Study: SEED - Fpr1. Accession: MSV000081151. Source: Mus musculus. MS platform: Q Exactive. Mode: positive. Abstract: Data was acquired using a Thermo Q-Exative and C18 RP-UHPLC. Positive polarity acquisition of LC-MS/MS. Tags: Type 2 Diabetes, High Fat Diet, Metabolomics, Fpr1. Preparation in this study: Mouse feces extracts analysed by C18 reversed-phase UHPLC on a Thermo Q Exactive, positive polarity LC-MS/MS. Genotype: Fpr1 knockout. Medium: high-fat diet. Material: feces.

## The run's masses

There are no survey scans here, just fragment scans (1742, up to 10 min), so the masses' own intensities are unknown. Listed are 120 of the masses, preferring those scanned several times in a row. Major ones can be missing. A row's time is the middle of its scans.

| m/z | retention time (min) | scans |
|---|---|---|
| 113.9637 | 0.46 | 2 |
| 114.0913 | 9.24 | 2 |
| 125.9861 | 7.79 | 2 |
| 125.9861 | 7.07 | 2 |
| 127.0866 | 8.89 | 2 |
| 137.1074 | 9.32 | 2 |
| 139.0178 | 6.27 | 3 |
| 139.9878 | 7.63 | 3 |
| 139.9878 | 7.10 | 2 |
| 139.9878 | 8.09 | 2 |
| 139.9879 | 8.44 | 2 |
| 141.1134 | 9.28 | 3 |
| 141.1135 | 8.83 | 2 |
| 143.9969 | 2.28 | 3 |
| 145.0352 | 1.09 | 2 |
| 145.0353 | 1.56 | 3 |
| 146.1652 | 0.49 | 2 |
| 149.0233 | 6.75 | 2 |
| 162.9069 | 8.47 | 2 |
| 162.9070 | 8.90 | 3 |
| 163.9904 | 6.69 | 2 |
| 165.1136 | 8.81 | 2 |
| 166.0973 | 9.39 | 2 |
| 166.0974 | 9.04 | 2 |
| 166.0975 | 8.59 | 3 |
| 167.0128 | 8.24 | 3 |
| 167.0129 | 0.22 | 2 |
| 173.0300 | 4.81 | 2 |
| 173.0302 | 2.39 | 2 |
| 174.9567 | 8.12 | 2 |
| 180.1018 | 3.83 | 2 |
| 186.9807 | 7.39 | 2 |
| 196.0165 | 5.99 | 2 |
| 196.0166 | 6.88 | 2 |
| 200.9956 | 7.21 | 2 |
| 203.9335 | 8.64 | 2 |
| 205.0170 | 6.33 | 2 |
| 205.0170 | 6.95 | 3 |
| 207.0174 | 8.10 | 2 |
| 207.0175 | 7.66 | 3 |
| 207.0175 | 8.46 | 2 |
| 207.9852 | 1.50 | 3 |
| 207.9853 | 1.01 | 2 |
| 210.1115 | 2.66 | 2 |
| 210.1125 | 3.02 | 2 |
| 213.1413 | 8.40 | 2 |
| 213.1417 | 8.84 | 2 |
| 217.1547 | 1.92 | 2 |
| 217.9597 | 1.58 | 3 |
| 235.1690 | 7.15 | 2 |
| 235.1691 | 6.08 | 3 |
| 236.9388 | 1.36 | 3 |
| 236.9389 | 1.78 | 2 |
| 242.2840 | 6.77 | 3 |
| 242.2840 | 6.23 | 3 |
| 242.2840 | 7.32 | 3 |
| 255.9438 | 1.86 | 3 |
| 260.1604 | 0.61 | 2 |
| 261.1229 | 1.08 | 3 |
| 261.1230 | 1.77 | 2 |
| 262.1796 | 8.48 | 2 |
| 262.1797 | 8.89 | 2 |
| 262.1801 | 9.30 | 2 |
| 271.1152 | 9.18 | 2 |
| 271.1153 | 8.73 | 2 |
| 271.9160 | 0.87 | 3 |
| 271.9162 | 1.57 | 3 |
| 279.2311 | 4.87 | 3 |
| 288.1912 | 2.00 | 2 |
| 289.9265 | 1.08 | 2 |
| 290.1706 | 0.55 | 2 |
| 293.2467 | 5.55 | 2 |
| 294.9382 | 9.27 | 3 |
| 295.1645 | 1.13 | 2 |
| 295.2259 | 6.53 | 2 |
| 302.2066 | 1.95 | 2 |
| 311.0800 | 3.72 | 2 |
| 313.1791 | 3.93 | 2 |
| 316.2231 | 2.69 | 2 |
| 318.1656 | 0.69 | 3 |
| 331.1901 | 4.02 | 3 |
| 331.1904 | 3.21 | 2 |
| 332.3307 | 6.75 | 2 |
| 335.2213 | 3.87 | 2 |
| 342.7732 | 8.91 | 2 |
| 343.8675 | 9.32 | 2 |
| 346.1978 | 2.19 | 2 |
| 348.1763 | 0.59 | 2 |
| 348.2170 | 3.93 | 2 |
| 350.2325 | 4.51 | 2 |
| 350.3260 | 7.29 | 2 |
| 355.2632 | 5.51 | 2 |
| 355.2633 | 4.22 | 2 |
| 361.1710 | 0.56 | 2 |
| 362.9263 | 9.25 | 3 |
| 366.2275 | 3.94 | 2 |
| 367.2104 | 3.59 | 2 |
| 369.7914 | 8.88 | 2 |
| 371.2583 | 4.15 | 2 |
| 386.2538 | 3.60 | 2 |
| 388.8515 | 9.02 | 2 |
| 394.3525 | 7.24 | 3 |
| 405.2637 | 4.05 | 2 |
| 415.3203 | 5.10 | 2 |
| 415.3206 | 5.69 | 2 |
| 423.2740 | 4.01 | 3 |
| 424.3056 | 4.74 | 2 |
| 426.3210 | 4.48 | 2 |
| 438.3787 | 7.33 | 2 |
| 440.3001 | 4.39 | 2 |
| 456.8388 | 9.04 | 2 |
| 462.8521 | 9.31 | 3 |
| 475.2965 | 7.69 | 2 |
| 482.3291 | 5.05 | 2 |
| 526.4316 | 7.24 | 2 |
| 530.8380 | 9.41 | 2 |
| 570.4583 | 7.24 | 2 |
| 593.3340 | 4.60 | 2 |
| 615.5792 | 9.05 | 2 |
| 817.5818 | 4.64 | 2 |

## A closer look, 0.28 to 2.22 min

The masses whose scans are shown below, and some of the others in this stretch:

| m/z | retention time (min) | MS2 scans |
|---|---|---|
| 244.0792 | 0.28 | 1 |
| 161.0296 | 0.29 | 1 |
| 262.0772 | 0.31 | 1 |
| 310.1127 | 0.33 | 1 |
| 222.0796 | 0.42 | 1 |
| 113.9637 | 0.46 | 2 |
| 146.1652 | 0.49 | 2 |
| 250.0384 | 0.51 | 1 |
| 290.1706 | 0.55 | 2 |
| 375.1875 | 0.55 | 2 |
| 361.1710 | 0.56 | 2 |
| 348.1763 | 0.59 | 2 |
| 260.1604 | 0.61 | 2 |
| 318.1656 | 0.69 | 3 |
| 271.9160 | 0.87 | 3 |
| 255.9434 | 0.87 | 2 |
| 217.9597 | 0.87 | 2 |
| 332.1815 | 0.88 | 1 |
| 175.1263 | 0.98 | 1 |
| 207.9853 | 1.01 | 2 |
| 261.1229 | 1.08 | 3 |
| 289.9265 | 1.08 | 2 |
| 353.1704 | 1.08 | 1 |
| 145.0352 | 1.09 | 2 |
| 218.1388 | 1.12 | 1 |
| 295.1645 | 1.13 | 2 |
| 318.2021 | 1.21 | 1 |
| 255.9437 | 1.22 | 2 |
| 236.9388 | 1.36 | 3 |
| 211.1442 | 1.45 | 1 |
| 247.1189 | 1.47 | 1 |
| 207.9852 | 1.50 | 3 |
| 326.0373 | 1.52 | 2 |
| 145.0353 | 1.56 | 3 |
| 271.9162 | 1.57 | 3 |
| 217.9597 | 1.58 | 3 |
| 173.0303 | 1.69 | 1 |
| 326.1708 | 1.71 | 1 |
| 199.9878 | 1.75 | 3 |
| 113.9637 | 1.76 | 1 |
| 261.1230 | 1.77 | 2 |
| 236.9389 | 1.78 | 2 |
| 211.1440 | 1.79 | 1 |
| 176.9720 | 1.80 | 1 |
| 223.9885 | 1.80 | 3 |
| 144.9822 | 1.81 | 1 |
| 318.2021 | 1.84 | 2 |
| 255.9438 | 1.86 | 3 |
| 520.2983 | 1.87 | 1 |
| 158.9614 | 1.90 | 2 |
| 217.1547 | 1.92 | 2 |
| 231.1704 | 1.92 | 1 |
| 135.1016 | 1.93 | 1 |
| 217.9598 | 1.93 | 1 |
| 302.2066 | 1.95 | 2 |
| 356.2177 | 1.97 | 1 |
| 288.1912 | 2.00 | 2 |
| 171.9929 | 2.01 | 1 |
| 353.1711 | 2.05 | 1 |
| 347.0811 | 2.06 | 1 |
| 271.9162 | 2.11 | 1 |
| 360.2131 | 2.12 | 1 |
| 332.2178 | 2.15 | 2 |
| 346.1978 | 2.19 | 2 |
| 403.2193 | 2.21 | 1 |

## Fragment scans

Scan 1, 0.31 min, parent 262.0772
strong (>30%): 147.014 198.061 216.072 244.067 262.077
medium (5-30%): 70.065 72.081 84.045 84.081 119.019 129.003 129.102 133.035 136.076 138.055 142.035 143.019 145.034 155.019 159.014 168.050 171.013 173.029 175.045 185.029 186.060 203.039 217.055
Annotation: Losses from the precursor: H2O to 244.067, CH2O2 to 216.072, CH2O2 + H2O to 198.061, C5H7NO3 to 133.035. Formula: undetermined. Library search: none.

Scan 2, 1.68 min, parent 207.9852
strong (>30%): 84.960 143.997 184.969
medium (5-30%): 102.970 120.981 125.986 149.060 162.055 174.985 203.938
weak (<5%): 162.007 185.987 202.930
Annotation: Reads as inorganic or metal-containing ion.

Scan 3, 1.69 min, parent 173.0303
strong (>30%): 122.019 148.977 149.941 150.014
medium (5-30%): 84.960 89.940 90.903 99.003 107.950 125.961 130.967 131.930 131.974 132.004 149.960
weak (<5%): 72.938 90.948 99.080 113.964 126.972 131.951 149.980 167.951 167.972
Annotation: Reads as inorganic or metal-containing ion.

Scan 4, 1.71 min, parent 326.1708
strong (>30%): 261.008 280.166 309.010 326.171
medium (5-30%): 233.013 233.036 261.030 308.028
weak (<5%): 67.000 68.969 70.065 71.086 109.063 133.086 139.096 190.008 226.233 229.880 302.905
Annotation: Tentative composition C15H24N3O5+.

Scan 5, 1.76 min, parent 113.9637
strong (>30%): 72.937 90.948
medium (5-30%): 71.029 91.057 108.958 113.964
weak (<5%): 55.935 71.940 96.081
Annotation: Likely iron adduct ion: FeC2H4NO+.

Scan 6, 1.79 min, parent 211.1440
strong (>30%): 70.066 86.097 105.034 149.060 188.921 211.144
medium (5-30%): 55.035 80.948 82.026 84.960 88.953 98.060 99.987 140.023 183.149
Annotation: [M+H]+ of C11H18N2O2; a weak lead is Cyclo(proline-leucine), CC(C)CC1NC(=O)C2CCCN2C1=O or something close to it.

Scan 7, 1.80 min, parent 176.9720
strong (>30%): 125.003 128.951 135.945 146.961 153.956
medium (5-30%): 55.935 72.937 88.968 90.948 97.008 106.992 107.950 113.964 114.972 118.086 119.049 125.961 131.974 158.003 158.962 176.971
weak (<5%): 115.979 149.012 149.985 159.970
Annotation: Reads as inorganic or metal-containing ion.

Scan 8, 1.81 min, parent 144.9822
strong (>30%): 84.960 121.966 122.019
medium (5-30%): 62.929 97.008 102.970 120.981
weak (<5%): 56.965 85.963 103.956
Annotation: Reads as inorganic or metal-containing ion.

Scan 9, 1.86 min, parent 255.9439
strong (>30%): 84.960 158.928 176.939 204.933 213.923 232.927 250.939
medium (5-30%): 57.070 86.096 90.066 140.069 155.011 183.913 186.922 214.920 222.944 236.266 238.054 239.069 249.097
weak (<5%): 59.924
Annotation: Reads as inorganic or metal-containing ion.

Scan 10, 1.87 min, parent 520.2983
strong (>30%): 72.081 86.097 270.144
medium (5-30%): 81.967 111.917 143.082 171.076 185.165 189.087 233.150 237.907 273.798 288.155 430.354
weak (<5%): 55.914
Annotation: [M+H]+ of C22H41N5O9; a weak lead is Seryl-Threonyl-Valyl-Leucyl-Threonine, CC(C)CC(NC(=O)C(NC(=O)C(NC(=O)C(N)CO)C(C)O)C(C)C)C(=O)NC(C(=O)O)C(C)O or something close to it.
Annotated peaks: 288.155 C12H22N3O5+ | 270.144 C12H20N3O4+ | 233.150 C10H21N2O4+ | 189.087 C7H13N2O4+ | 185.165 C10H21N2O+ | 171.076 C7H11N2O3+ | 143.082 C6H11N2O2+ | 86.097 C5H12N+ | 72.081 C4H10N+

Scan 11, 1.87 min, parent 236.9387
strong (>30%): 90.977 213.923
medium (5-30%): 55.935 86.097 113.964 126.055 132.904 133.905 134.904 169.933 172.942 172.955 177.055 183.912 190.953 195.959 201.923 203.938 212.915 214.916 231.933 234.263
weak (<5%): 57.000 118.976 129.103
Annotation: Reads as inorganic or metal-containing ion.

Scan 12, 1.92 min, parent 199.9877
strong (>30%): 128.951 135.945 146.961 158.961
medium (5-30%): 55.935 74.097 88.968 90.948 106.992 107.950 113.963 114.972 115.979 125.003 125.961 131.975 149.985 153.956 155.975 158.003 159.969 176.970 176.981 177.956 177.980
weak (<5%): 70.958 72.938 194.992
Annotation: Reads as inorganic or metal-containing ion.

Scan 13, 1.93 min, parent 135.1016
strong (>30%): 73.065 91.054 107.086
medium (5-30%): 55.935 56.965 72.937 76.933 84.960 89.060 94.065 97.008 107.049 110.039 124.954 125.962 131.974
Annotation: [M+H]+ of C6H14O3; a weak lead is 2-(2-Ethoxyethoxy)ethanol, CCOCCOCCO or something close to it.

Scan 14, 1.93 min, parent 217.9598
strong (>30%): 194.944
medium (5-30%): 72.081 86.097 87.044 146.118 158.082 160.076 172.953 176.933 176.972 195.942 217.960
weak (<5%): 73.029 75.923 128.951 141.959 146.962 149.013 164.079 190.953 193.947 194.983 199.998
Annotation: Reads as inorganic or metal-containing ion.

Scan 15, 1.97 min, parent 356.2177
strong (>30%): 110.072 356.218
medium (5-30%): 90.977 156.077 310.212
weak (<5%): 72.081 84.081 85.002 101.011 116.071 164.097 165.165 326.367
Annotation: C17H30N3O5+; most likely C17H29N3O5 as [M+H]+. No structure assigned. Likely class: Carboxylic acids and derivatives. This scan alone may not settle the call.
Annotated peaks: 356.218 precursor | 310.212 C16H28N3O3+ loss of CH2O2 | 156.077 C6H10N3O2+ | 116.071 C5H10NO2+ | 110.072 C5H8N3+ | 84.081 C5H10N+ | 72.081 C4H10N+

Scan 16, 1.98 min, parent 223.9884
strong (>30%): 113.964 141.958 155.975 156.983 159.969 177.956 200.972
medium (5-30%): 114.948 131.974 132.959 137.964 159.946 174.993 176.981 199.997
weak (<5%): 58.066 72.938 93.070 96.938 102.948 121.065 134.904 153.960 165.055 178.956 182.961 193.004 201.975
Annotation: Reads as inorganic or metal-containing ion.

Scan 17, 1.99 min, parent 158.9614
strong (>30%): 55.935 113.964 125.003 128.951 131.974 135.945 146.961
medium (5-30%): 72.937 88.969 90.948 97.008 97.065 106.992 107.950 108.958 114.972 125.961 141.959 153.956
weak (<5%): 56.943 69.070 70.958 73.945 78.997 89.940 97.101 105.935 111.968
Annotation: Reads as salt cluster ion.

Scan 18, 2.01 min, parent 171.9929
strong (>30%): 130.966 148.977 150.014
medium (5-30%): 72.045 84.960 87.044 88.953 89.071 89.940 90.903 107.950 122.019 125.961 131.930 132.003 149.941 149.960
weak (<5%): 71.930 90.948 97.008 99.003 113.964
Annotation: Reads as inorganic or metal-containing ion.

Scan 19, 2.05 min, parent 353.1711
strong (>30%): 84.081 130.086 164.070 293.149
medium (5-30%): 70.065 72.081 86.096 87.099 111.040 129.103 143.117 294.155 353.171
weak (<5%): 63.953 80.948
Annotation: Tentative composition C17H25N2O6+. This ion alone may not settle the call.
Annotated peaks: 353.171 precursor | 293.149 C15H21N2O4+ loss of C2H4O2 | 164.070 C9H10NO2+ | 143.117 C7H15N2O+ | 130.086 C6H12NO2+ | 129.103 C6H13N2O+ | 86.096 C5H12N+ | 84.081 C5H10N+ | 72.081 C4H10N+ | 70.065 C4H8N+

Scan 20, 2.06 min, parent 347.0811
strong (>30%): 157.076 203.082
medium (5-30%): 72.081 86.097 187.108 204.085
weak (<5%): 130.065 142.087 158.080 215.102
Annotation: Formula candidates: C15H15N4O4S+, score 0.68. The first would be C15H14N4O4S as [M+H]+. If C15H15N4O4S+: assigned product ions: 203.082 C11H11N2O2+, 157.076 C10H9N2+, 130.065 C9H8N+. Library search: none.

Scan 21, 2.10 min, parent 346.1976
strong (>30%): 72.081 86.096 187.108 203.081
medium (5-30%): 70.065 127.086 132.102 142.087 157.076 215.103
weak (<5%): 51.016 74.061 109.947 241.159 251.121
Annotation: [M+H]+ of C15H27N3O6; a weak lead is Asp-Val-Leu, CC(C)CC(NC(=O)C(NC(=O)C(N)CC(=O)O)C(C)C)C(=O)O or something close to it. Likely class: Polypeptides.
Annotated peaks: 215.103 C9H15N2O4+ | 187.108 C8H15N2O3+ | 157.076 C10H9N2+ | 142.087 C7H12NO2+ | 132.102 C6H14NO2+ | 127.086 C6H11N2O+ | 86.096 C5H12N+ | 72.081 C4H10N+ | 70.065 C4H8N+
Chance of each structure for C15H27N3O6 [M+H]+: Asp-Val-Leu, CC(C)CC(NC(=O)C(NC(=O)C(N)CC(=O)O)C(C)C)C(=O)O: 0.29 | Asp-Val-Ile, CCC(C)C(NC(=O)C(NC(=O)C(N)CC(=O)O)C(C)C)C(=O)O: 0.12 | none of these: 0.59

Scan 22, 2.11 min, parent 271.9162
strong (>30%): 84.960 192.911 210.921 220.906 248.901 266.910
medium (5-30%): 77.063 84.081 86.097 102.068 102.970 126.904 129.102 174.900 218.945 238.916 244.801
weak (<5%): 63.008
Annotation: Reads as inorganic or metal-containing ion.

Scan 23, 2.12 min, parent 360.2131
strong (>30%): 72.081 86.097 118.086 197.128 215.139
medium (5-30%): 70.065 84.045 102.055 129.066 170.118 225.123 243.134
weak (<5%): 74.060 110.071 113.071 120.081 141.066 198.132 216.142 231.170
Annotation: [M+H]+ of C16H29N3O6; a weak lead is Glu-Ile-Val, CCC(C)C(NC(=O)C(N)CCC(=O)O)C(=O)NC(C(=O)O)C(C)C or something close to it.
Annotated peaks: 243.134 C11H19N2O4+ | 225.123 C11H17N2O3+ | 215.139 C10H19N2O3+ | 197.128 C10H17N2O2+ | 170.118 C9H16NO2+ | 129.066 C5H9N2O2+ | 118.086 C5H12NO2+ | 102.055 C4H8NO2+ | 86.097 C5H12N+ | 84.045 C4H6NO+ | 72.081 C4H10N+ | 70.065 C4H8N+
Chance of each structure for C16H29N3O6 [M+H]+: Glu-Ile-Val, CCC(C)C(NC(=O)C(N)CCC(=O)O)C(=O)NC(C(=O)O)C(C)C: 0.34 | Glu-Leu-Val, CC(C)CC(NC(=O)C(N)CCC(=O)O)C(=O)NC(C(=O)O)C(C)C: 0.09 | none of these: 0.57

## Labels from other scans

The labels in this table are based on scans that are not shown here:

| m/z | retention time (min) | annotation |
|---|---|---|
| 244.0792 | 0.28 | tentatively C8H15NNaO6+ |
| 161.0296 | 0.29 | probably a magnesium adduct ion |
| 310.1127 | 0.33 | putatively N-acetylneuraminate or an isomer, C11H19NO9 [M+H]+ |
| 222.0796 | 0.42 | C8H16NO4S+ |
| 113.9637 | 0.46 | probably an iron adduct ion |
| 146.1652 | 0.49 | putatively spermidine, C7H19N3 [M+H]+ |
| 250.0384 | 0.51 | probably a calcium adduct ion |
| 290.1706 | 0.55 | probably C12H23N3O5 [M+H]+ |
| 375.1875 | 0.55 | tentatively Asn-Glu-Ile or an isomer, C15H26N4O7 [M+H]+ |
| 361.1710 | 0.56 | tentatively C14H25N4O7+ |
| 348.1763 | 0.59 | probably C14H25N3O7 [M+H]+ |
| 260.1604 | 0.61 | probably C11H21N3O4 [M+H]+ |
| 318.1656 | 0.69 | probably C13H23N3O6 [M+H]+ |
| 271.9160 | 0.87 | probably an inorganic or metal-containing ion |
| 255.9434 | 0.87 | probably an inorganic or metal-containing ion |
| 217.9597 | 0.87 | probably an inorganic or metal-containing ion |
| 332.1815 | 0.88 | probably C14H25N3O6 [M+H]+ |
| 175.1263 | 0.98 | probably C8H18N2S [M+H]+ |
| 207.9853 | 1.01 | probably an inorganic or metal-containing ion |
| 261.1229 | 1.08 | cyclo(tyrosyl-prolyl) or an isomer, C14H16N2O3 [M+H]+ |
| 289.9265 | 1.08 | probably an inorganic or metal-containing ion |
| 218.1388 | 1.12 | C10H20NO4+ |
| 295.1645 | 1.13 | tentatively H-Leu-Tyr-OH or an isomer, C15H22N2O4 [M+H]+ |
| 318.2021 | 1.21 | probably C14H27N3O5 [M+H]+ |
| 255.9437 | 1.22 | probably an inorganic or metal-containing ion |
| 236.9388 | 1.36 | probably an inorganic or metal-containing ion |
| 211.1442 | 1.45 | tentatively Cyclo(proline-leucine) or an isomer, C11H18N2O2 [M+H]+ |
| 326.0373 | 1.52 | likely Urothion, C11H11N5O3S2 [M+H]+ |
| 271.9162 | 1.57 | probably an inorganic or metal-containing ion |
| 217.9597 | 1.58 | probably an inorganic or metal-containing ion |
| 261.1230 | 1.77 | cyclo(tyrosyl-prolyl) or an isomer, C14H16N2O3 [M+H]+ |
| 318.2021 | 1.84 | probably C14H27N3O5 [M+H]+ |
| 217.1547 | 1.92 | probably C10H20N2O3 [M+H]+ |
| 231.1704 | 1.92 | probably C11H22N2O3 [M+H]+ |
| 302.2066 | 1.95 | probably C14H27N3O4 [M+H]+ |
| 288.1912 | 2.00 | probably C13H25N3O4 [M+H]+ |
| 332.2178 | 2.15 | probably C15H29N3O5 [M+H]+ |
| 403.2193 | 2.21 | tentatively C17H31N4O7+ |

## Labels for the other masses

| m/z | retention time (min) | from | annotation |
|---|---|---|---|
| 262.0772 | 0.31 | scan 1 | unknown |
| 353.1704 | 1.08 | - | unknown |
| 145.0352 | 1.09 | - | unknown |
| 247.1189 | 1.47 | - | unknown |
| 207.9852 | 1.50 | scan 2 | probably an inorganic or metal-containing ion |
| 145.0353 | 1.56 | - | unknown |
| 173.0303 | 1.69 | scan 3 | probably an inorganic or metal-containing ion |
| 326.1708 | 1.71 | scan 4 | tentatively C15H24N3O5+ |
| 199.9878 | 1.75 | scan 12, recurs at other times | probably an inorganic or metal-containing ion (perhaps background, or a peak's tail) |
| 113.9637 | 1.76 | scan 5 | probably an iron adduct ion |
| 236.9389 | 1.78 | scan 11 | probably an inorganic or metal-containing ion |
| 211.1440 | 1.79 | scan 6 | tentatively Cyclo(proline-leucine) or an isomer, C11H18N2O2 [M+H]+ |
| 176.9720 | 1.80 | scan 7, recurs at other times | probably an inorganic or metal-containing ion (perhaps background, or a peak's tail) |
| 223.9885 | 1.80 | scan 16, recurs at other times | probably an inorganic or metal-containing ion (perhaps background, or a peak's tail) |
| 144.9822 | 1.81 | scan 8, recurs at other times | probably an inorganic or metal-containing ion (perhaps background, or a peak's tail) |
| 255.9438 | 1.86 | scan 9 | probably an inorganic or metal-containing ion |
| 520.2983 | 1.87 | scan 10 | tentatively Seryl-Threonyl-Valyl-Leucyl-Threonine or an isomer, C22H41N5O9 [M+H]+ |
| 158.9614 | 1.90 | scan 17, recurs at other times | probably a salt cluster ion (perhaps background, or a peak's tail) |
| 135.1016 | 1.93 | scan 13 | tentatively 2-(2-Ethoxyethoxy)ethanol or an isomer, C6H14O3 [M+H]+, usually a lab contaminant |
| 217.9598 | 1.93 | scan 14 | probably an inorganic or metal-containing ion |
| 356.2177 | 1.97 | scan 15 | probably C17H29N3O5 [M+H]+ |
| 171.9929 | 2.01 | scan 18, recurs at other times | probably an inorganic or metal-containing ion (perhaps background, or a peak's tail) |
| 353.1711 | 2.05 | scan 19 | tentatively C17H25N2O6+ |
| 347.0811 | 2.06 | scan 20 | unknown |
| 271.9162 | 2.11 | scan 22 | probably an inorganic or metal-containing ion |
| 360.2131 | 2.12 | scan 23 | tentatively Glu-Ile-Val or an isomer, C16H29N3O6 [M+H]+ |
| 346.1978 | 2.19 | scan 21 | tentatively Asp-Val-Leu or an isomer, C15H27N3O6 [M+H]+ |